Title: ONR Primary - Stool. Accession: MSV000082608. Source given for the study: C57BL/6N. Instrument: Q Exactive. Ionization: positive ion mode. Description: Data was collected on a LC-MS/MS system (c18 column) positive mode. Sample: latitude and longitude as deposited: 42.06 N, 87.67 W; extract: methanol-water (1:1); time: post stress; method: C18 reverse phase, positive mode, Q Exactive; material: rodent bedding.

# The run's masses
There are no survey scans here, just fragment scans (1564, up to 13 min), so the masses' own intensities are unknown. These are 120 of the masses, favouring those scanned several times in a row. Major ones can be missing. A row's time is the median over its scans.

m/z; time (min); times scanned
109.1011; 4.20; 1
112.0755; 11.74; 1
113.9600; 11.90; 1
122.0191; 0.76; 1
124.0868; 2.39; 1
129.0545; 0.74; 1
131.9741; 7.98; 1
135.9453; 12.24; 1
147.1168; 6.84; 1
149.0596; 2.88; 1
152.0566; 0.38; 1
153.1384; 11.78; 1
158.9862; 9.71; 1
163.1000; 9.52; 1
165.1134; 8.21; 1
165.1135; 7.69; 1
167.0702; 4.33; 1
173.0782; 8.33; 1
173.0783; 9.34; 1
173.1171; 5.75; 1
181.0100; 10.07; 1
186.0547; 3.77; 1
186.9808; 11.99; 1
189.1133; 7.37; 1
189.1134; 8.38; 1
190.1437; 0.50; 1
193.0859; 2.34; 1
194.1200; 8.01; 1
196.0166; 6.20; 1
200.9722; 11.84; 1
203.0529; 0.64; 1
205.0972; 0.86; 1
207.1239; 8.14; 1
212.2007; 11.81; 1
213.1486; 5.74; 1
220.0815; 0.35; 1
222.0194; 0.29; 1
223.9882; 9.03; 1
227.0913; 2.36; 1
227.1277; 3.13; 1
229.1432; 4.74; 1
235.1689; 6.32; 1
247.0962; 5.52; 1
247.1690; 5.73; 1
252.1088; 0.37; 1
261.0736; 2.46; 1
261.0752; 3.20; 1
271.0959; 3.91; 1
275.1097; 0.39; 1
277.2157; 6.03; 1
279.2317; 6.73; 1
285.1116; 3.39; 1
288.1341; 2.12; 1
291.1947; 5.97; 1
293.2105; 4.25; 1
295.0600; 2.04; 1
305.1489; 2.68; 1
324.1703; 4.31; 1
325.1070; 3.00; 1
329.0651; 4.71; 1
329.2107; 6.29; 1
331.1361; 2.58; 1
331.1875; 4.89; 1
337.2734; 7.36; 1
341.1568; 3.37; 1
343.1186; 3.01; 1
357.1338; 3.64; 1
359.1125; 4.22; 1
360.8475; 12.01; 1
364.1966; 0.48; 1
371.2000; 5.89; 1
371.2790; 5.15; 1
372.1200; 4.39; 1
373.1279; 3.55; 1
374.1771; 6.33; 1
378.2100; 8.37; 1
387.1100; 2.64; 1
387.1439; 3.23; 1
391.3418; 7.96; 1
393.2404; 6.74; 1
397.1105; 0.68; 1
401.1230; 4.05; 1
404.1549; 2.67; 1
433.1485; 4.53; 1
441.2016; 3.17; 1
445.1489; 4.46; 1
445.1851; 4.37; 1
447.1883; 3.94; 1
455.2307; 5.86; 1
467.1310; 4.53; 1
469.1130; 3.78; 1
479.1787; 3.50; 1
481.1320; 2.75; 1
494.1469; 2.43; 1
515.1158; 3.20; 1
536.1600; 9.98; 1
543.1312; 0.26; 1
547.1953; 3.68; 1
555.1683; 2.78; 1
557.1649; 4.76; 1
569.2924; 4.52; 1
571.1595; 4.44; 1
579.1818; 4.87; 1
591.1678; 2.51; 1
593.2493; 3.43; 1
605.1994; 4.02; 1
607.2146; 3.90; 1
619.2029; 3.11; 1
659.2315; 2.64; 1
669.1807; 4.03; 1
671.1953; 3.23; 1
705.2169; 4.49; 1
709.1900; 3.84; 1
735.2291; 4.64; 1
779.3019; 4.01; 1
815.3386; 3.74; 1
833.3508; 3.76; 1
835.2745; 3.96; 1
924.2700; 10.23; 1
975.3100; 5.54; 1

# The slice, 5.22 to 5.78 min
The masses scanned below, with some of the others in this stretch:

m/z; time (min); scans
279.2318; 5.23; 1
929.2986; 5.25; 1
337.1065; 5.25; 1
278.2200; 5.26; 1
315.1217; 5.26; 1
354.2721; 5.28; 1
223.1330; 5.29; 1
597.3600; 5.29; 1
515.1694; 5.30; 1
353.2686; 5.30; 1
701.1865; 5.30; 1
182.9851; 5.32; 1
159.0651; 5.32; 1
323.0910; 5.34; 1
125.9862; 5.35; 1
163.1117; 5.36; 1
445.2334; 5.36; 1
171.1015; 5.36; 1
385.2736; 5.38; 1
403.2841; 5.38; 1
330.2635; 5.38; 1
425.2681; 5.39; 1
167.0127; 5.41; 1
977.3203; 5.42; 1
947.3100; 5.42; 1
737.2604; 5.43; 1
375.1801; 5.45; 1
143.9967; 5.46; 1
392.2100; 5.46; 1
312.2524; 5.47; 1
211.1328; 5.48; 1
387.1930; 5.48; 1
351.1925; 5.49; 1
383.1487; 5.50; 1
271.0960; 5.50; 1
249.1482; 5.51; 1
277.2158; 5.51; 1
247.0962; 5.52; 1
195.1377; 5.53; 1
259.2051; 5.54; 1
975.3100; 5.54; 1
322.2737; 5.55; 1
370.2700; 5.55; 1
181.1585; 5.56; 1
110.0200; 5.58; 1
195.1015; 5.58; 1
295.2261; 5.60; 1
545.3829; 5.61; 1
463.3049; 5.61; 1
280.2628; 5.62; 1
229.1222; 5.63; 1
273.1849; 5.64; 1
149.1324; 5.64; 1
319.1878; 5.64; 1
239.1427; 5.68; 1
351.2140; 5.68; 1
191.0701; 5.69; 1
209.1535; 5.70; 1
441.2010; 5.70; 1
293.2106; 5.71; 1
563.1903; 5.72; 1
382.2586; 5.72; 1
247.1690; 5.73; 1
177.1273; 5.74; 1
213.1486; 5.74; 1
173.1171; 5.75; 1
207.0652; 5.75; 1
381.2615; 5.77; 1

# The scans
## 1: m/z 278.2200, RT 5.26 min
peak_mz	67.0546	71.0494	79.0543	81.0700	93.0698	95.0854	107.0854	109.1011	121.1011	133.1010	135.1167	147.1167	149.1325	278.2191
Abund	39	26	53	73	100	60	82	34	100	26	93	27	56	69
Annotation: Low-mass fragments fit 109.1011 C8H13+, 95.0854 C7H11+, 81.0700 C6H9+, 71.0494 C4H7O+, 67.0546 C5H7+.

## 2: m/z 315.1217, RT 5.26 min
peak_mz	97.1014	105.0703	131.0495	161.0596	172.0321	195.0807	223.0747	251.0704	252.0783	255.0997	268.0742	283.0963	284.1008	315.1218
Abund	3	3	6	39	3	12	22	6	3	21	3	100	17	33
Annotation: Tentative formulas, best first: C18H19O5+, score 0.71. If right, neutral C18H18O5, [M+H]+. If C18H19O5+: fragment formulas: 283.0963 C17H15O4+, 251.0704 C16H11O3+, 223.0747 C15H11O2+, 195.0807 C14H11O+, 161.0596 C10H9O2+, 131.0495 C9H7O+. Neutral losses: CH4O to 283.0963, C2H4O2 to 255.0997.

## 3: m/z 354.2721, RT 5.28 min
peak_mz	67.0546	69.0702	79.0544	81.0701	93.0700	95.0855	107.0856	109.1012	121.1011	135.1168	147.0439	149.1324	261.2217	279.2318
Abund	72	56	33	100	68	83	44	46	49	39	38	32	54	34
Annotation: A weak lead: MG 18:3, C21H36O4, [M+H]+. The selected precursor is its M+1 isotope peak.

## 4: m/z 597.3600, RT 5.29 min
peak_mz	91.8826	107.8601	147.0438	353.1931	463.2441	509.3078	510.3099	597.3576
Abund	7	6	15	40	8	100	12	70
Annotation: Best ion formula, uncertain: C30H54NaO10+. This scan alone may not settle the call.
Peak assignments: 597.3576 = C30H54NaO10+ (precursor); 509.3078 = C26H46NaO8+ (C4H8O2 lost); 353.1931 = C17H30NaO6+; 147.0438 = C9H7O2+

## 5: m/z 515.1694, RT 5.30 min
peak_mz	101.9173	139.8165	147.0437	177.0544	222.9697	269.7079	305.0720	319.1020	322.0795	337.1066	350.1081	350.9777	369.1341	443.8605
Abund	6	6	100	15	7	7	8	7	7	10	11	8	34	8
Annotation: Tentative formulas, best first: C22H31N2O10S+, score 0.37.

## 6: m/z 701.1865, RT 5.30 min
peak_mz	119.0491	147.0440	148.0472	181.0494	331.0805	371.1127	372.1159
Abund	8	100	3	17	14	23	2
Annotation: Best ion formula, uncertain: C37H33O14+. This scan alone may not settle the call.
Peak assignments: 371.1127 = C20H19O7+; 331.0805 = C17H15O7+; 181.0494 = C9H9O4+; 147.0440 = C9H7O2+; 119.0491 = C8H7O+

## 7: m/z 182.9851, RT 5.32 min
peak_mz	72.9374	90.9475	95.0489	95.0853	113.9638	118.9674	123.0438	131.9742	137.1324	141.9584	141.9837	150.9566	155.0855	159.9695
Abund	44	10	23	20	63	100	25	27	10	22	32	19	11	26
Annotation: Reads as inorganic or metal-containing ion.

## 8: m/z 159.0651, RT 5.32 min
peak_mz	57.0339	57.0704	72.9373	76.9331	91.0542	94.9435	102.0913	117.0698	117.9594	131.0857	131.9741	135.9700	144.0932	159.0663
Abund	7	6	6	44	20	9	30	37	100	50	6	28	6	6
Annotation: Reads as inorganic or metal-containing ion. This scan alone may not settle the call.

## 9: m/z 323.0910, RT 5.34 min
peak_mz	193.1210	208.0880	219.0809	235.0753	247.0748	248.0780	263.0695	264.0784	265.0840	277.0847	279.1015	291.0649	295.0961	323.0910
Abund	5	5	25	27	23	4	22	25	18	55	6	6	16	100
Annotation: Likely formula C19H14O5 ([M+H]+, ion C19H15O5+).
Peak assignments: 323.0910 = C19H15O5+ (precursor); 295.0961 = C18H15O4+ (CO lost); 291.0649 = C18H11O4+ (CH4O lost); 279.1015 = C18H15O3+ (CO2 lost); 264.0784 = C17H12O3+•; 263.0695 = C17H11O3+ (C2H4O2 lost); 247.0748 = C17H11O2+ (C2H4O3 lost); 235.0753 = C16H11O2+ (C3H4O3 lost); 219.0809 = C16H11O+

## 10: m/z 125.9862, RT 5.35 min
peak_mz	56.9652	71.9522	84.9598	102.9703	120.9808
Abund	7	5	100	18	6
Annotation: Probably not a sample metabolite as such: calcium adduct ion, CaC3H4NO2+.

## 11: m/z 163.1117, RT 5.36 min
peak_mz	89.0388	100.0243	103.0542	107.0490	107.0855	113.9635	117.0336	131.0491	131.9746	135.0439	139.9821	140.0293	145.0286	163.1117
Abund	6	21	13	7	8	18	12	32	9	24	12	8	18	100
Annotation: The ion is C11H15O+. This scan alone may not settle the call.

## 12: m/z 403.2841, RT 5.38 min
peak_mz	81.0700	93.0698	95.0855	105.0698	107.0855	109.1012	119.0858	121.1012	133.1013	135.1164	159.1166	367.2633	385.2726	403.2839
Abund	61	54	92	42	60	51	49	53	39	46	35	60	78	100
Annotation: [M+H]+ of C25H38O4; best candidate, uncertain: terpestacin, CC1=CCC2(C)C(=O)C(O)=C(C(C)CO)C2CC=C(C)C(O)CCC(C)=CCC1.
Peak assignments: 403.2839 = C25H39O4+ (precursor); 385.2726 = C25H37O3+ (H2O lost); 367.2633 = C25H35O2+ (2 H2O lost); 159.1166 = C12H15+; 135.1164 = C10H15+; 133.1013 = C10H13+; 121.1012 = C9H13+; 119.0858 = C9H11+; 109.1012 = C8H13+; 107.0855 = C8H11+; 105.0698 = C8H9+; 95.0855 = C7H11+; 93.0698 = C7H9+; 81.0700 = C6H9+
Structure candidates for C25H38O4 [M+H]+, most likely first: terpestacin, CC1=CCC2(C)C(=O)C(O)=C(C(C)CO)C2CC=C(C)C(O)CCC(C)=CCC1 51%; none of these 49%

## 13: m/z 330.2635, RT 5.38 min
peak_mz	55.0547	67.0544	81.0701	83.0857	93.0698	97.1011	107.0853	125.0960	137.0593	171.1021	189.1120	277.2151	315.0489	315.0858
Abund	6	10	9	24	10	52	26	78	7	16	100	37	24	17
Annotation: Likely formula C18H32O4 ([M+NH4]+, ion C18H36NO4+). Likely class: Fatty Acyls.
Peak assignments: 277.2151 = C18H29O2+ (2 H2O + NH3 lost); 189.1120 = C9H17O4+; 171.1021 = C9H15O3+; 137.0593 = C8H9O2+; 125.0960 = C8H13O+; 107.0853 = C8H11+; 97.1011 = C7H13+; 93.0698 = C7H9+; 83.0857 = C6H11+; 81.0701 = C6H9+; 67.0544 = C5H7+; 55.0547 = C4H7+
Structure candidates for C18H32O4 [M+NH4]+, most likely first: 9-[(Z)-non-2-enoxy]-9-oxononanoic acid, CCCCCCC=CCOC(=O)CCCCCCCC(=O)O 49%; none of these 51%

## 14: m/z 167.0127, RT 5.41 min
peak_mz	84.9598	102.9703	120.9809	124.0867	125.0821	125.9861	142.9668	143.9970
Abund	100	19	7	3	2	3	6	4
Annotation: Reads as inorganic or metal-containing ion.

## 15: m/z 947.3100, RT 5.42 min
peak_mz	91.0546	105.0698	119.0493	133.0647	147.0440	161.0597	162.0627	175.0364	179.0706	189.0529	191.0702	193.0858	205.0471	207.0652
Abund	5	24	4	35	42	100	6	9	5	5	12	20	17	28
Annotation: Low-mass fragments fit 105.0698 C8H9+, 91.0546 C7H7+.

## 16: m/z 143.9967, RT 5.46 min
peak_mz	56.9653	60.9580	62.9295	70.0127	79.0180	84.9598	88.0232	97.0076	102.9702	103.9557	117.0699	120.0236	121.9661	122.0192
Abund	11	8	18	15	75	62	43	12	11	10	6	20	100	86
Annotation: Low-mass fragments fit 79.0180 C5H3O+.

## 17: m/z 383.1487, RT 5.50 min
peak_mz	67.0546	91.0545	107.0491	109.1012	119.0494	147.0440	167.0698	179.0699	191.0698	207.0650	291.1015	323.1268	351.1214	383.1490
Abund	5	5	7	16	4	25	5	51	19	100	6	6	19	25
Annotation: Best ion formula, uncertain: C22H23O6+.
Peak assignments: 383.1490 = C22H23O6+ (precursor); 351.1214 = C21H19O5+ (CH4O lost); 323.1268 = C20H19O4+ (C2H4O2 lost); 291.1015 = C19H15O3+ (C3H8O3 lost); 207.0650 = C11H11O4+; 191.0698 = C11H11O3+; 179.0699 = C10H11O3+; 167.0698 = C9H11O3+; 147.0440 = C9H7O2+; 119.0494 = C8H7O+; 109.1012 = C8H13+; 107.0491 = C7H7O+; 91.0545 = C7H7+; 67.0546 = C5H7+

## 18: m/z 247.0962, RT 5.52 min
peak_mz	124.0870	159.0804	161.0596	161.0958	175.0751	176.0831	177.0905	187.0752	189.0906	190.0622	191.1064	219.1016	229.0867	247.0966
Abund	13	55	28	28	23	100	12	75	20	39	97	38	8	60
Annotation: The ion is C14H15O4+.
Peak assignments: 247.0966 = C14H15O4+ (precursor); 229.0867 = C14H13O3+ (H2O lost); 219.1016 = C13H15O3+ (CO lost); 191.1064 = C12H15O2+ (C2O2 lost); 190.0622 = C11H10O3+•; 189.0906 = C12H13O2+ (C2H2O2 lost); 187.0752 = C12H11O2+ (C2H4O2 lost); 177.0905 = C11H13O2+ (C3H2O2 lost); 176.0831 = C11H12O2+•; 175.0751 = C11H11O2+ (C3H4O2 lost); 161.0958 = C11H13O+ (C3H2O3 lost); 161.0596 = C10H9O2+ (C4H6O2 lost); 159.0804 = C11H11O+ (C3H4O3 lost)

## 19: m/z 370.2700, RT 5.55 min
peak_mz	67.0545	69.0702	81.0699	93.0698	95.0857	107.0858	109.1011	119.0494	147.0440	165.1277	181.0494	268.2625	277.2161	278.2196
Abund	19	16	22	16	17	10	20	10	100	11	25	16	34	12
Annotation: Low-mass fragments fit 165.1277 C11H17O+, 109.1011 C8H13+, 107.0858 C8H11+, 95.0857 C7H11+, 93.0698 C7H9+, 81.0699 C6H9+, 69.0702 C5H9+, 67.0545 C5H7+.

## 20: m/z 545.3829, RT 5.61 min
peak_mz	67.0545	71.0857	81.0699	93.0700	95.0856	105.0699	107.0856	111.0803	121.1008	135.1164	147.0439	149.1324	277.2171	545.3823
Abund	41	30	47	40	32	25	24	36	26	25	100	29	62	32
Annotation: The ion is C33H53O6+.
Peak assignments: 545.3823 = C33H53O6+ (precursor); 277.2171 = C18H29O2+; 149.1324 = C11H17+; 147.0439 = C9H7O2+; 135.1164 = C10H15+; 121.1008 = C9H13+; 111.0803 = C7H11O+; 107.0856 = C8H11+; 105.0699 = C8H9+; 95.0856 = C7H11+; 93.0700 = C7H9+; 81.0699 = C6H9+; 71.0857 = C5H11+; 67.0545 = C5H7+

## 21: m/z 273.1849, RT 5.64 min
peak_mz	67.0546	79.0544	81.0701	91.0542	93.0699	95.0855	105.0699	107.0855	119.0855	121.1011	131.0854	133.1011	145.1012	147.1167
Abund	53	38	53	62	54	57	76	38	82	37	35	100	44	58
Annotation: The ion is C18H25O2+.
Peak assignments: 147.1167 = C11H15+; 145.1012 = C11H13+; 133.1011 = C10H13+; 131.0854 = C10H11+; 121.1011 = C9H13+; 119.0855 = C9H11+; 107.0855 = C8H11+; 105.0699 = C8H9+; 95.0855 = C7H11+; 93.0699 = C7H9+; 91.0542 = C7H7+; 81.0701 = C6H9+; 79.0544 = C6H7+; 67.0546 = C5H7+

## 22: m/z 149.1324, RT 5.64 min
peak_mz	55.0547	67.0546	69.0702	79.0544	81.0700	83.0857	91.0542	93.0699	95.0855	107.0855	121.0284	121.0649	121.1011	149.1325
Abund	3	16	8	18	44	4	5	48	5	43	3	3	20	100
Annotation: The ion is C11H17+.
Peak assignments: 149.1325 = C11H17+ (precursor); 121.1011 = C9H13+ (C2H4 lost); 107.0855 = C8H11+ (C3H6 lost); 95.0855 = C7H11+ (C4H6 lost); 93.0699 = C7H9+ (C4H8 lost); 91.0542 = C7H7+ (C4H10 lost); 83.0857 = C6H11+ (C5H6 lost); 81.0700 = C6H9+ (C5H8 lost); 79.0544 = C6H7+ (C5H10 lost); 69.0702 = C5H9+ (C6H8 lost); 67.0546 = C5H7+ (C6H10 lost); 55.0547 = C4H7+ (C7H10 lost)

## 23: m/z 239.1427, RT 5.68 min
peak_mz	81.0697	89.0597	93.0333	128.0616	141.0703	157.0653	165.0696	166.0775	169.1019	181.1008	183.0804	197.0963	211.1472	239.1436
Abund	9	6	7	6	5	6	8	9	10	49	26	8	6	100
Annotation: The ion is C17H19O+.
Peak assignments: 239.1436 = C17H19O+ (precursor); 211.1472 = C16H19+ (CO lost); 197.0963 = C14H13O+ (C3H6 lost); 183.0804 = C13H11O+ (C4H8 lost); 181.1008 = C14H13+ (C3H6O lost); 169.1019 = C13H13+ (C4H6O lost); 166.0775 = C13H10+•; 165.0696 = C13H9+ (C4H10O lost); 157.0653 = C11H9O+ (C6H10 lost); 141.0703 = C11H9+ (C6H10O lost); 128.0616 = C10H8+•; 93.0333 = C6H5O+; 81.0697 = C6H9+

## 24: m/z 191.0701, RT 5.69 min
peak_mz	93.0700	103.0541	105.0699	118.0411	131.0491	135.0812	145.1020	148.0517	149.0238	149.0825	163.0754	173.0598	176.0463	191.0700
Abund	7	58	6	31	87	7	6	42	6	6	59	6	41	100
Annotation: The ion is C11H11O3+.
Peak assignments: 191.0700 = C11H11O3+ (precursor); 176.0463 = C10H8O3+•; 173.0598 = C11H9O2+ (H2O lost); 163.0754 = C10H11O2+ (CO lost); 149.0238 = C8H5O3+ (C3H6 lost); 148.0517 = C9H8O2+•; 135.0812 = C9H11O+ (C2O2 lost); 131.0491 = C9H7O+ (C2H4O2 lost); 118.0411 = C8H6O+•; 105.0699 = C8H9+ (C3H2O3 lost); 103.0541 = C8H7+ (C3H4O3 lost); 93.0700 = C7H9+ (C4H2O3 lost)

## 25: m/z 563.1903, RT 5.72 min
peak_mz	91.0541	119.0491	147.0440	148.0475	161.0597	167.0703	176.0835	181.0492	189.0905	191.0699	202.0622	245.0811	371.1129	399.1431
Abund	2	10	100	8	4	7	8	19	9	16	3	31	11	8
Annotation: Best ion formula, uncertain: C31H31O10+.
Peak assignments: 399.1431 = C22H23O7+; 371.1129 = C20H19O7+; 245.0811 = C14H13O4+; 191.0699 = C11H11O3+; 189.0905 = C12H13O2+; 181.0492 = C9H9O4+; 167.0703 = C9H11O3+; 147.0440 = C9H7O2+; 119.0491 = C8H7O+

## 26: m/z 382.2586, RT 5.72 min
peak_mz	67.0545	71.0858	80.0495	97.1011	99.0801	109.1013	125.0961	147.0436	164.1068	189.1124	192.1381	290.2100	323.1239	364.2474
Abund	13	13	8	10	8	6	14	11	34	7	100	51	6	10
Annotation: Likely formula C21H35NO5 ([M+H]+, ion C21H36NO5+).
Peak assignments: 364.2474 = C21H34NO4+ (H2O lost); 192.1381 = C12H18NO+; 189.1124 = C9H17O4+; 164.1068 = C10H14NO+; 147.0436 = C9H7O2+; 125.0961 = C8H13O+; 109.1013 = C8H13+; 99.0801 = C6H11O+; 97.1011 = C7H13+; 80.0495 = C5H6N+; 71.0858 = C5H11+; 67.0545 = C5H7+

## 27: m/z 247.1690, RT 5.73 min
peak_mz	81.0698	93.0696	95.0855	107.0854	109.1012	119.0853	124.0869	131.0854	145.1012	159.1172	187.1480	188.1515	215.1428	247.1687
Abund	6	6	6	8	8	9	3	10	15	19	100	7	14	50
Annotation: The ion is C16H23O2+.
Peak assignments: 247.1687 = C16H23O2+ (precursor); 215.1428 = C15H19O+ (CH4O lost); 187.1480 = C14H19+ (C2H4O2 lost); 159.1172 = C12H15+ (C4H8O2 lost); 145.1012 = C11H13+; 131.0854 = C10H11+; 119.0853 = C9H11+; 109.1012 = C8H13+; 107.0854 = C8H11+; 95.0855 = C7H11+; 93.0696 = C7H9+; 81.0698 = C6H9+

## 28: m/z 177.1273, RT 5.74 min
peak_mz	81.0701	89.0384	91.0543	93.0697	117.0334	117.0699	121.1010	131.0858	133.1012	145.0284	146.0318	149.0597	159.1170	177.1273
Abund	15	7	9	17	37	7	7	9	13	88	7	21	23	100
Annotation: The ion is C12H17O+.

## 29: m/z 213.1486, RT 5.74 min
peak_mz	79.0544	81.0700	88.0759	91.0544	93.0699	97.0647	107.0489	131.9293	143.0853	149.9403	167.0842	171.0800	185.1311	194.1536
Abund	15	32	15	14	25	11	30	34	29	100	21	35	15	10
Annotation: The ion is C12H21O3+. This scan alone may not settle the call.

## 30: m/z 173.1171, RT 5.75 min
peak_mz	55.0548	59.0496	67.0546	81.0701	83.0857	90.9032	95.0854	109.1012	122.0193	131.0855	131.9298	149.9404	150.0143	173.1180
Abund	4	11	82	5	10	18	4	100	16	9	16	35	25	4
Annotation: Likely formula C9H16O3 ([M+H]+, ion C9H17O3+).
Peak assignments: 173.1180 = C9H17O3+ (precursor); 109.1012 = C8H13+ (CH2O2 + H2O lost); 83.0857 = C6H11+ (C3H6O3 lost); 81.0701 = C6H9+ (C3H8O3 lost); 67.0546 = C5H7+; 59.0496 = C3H7O+; 55.0548 = C4H7+

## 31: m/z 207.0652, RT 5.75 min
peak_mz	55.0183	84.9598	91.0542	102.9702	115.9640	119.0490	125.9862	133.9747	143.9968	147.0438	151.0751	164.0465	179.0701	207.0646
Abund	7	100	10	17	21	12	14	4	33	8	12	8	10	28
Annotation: Best ion formula, uncertain: C11H11O4+. Some main peaks are unassigned, so the spectrum may be mixed.

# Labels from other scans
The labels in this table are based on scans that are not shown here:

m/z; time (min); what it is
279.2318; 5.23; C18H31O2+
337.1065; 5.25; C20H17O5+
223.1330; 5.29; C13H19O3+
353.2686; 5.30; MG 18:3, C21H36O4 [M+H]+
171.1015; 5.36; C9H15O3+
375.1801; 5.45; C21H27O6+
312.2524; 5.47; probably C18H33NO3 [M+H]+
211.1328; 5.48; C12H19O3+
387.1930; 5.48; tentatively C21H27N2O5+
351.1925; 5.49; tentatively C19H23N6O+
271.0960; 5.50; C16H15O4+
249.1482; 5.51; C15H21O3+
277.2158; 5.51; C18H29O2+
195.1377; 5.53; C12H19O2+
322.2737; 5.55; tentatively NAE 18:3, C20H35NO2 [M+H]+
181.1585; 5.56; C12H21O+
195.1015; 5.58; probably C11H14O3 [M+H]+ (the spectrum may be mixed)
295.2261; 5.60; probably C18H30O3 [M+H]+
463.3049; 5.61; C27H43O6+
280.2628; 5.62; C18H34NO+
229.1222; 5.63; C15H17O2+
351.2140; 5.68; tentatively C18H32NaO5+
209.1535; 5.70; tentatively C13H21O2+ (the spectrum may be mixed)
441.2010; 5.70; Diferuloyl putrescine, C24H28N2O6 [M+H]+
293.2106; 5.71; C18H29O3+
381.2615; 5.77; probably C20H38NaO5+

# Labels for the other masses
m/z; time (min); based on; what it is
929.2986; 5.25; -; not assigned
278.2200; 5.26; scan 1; not assigned
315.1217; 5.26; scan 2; not assigned
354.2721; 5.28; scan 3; perhaps an isotope peak of C21H37O4+
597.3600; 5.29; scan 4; tentatively C30H54NaO10+
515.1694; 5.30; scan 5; not assigned
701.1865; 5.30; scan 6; tentatively C37H33O14+
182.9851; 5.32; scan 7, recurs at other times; probably an inorganic or metal-containing ion (perhaps background, or a peak's tail)
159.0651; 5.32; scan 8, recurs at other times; probably an inorganic or metal-containing ion (perhaps background, or a peak's tail)
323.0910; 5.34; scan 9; probably C19H14O5 [M+H]+
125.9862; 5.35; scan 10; probably a calcium adduct ion
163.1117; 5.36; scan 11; probably C11H15O+
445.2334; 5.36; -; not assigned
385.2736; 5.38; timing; probably [M+H-H2O]+ of the molecule that gives 403.2841 (tentatively terpestacin)
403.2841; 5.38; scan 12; tentatively terpestacin, C25H38O4 [M+H]+
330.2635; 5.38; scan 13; probably C18H32O4 [M+NH4]+
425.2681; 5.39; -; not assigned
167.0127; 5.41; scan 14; probably an inorganic or metal-containing ion
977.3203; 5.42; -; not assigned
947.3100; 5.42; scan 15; not assigned
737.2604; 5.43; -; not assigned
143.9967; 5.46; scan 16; not assigned
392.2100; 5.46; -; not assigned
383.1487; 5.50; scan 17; tentatively C22H23O6+
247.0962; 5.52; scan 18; C14H15O4+
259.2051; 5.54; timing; probably [M+H-2H2O]+ of the molecule that gives 295.2261 (C18H30O3)
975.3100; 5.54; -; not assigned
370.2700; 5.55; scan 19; not assigned
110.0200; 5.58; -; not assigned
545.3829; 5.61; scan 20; C33H53O6+
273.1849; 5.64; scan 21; C18H25O2+
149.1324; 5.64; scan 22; C11H17+
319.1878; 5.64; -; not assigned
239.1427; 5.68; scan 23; C17H19O+
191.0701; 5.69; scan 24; C11H11O3+
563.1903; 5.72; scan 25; tentatively C31H31O10+
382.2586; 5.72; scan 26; probably C21H35NO5 [M+H]+
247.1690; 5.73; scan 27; C16H23O2+
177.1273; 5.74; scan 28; probably C12H17O+
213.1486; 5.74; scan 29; probably C12H21O3+
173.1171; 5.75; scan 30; probably C9H16O3 [M+H]+
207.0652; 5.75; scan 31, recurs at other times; tentatively C11H11O4+ (the spectrum may be mixed) (perhaps background, or a peak's tail)

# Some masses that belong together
- At 5.38 min, 2 masses probably come from one molecule, tentatively terpestacin (C25H38O4): 403.2841 [M+H]+ and 385.2736 [M+H-H2O]+.
- At 5.60 min, 2 masses probably come from one molecule, C18H30O3: 295.2261 [M+H]+ and 259.2051 [M+H-2H2O]+.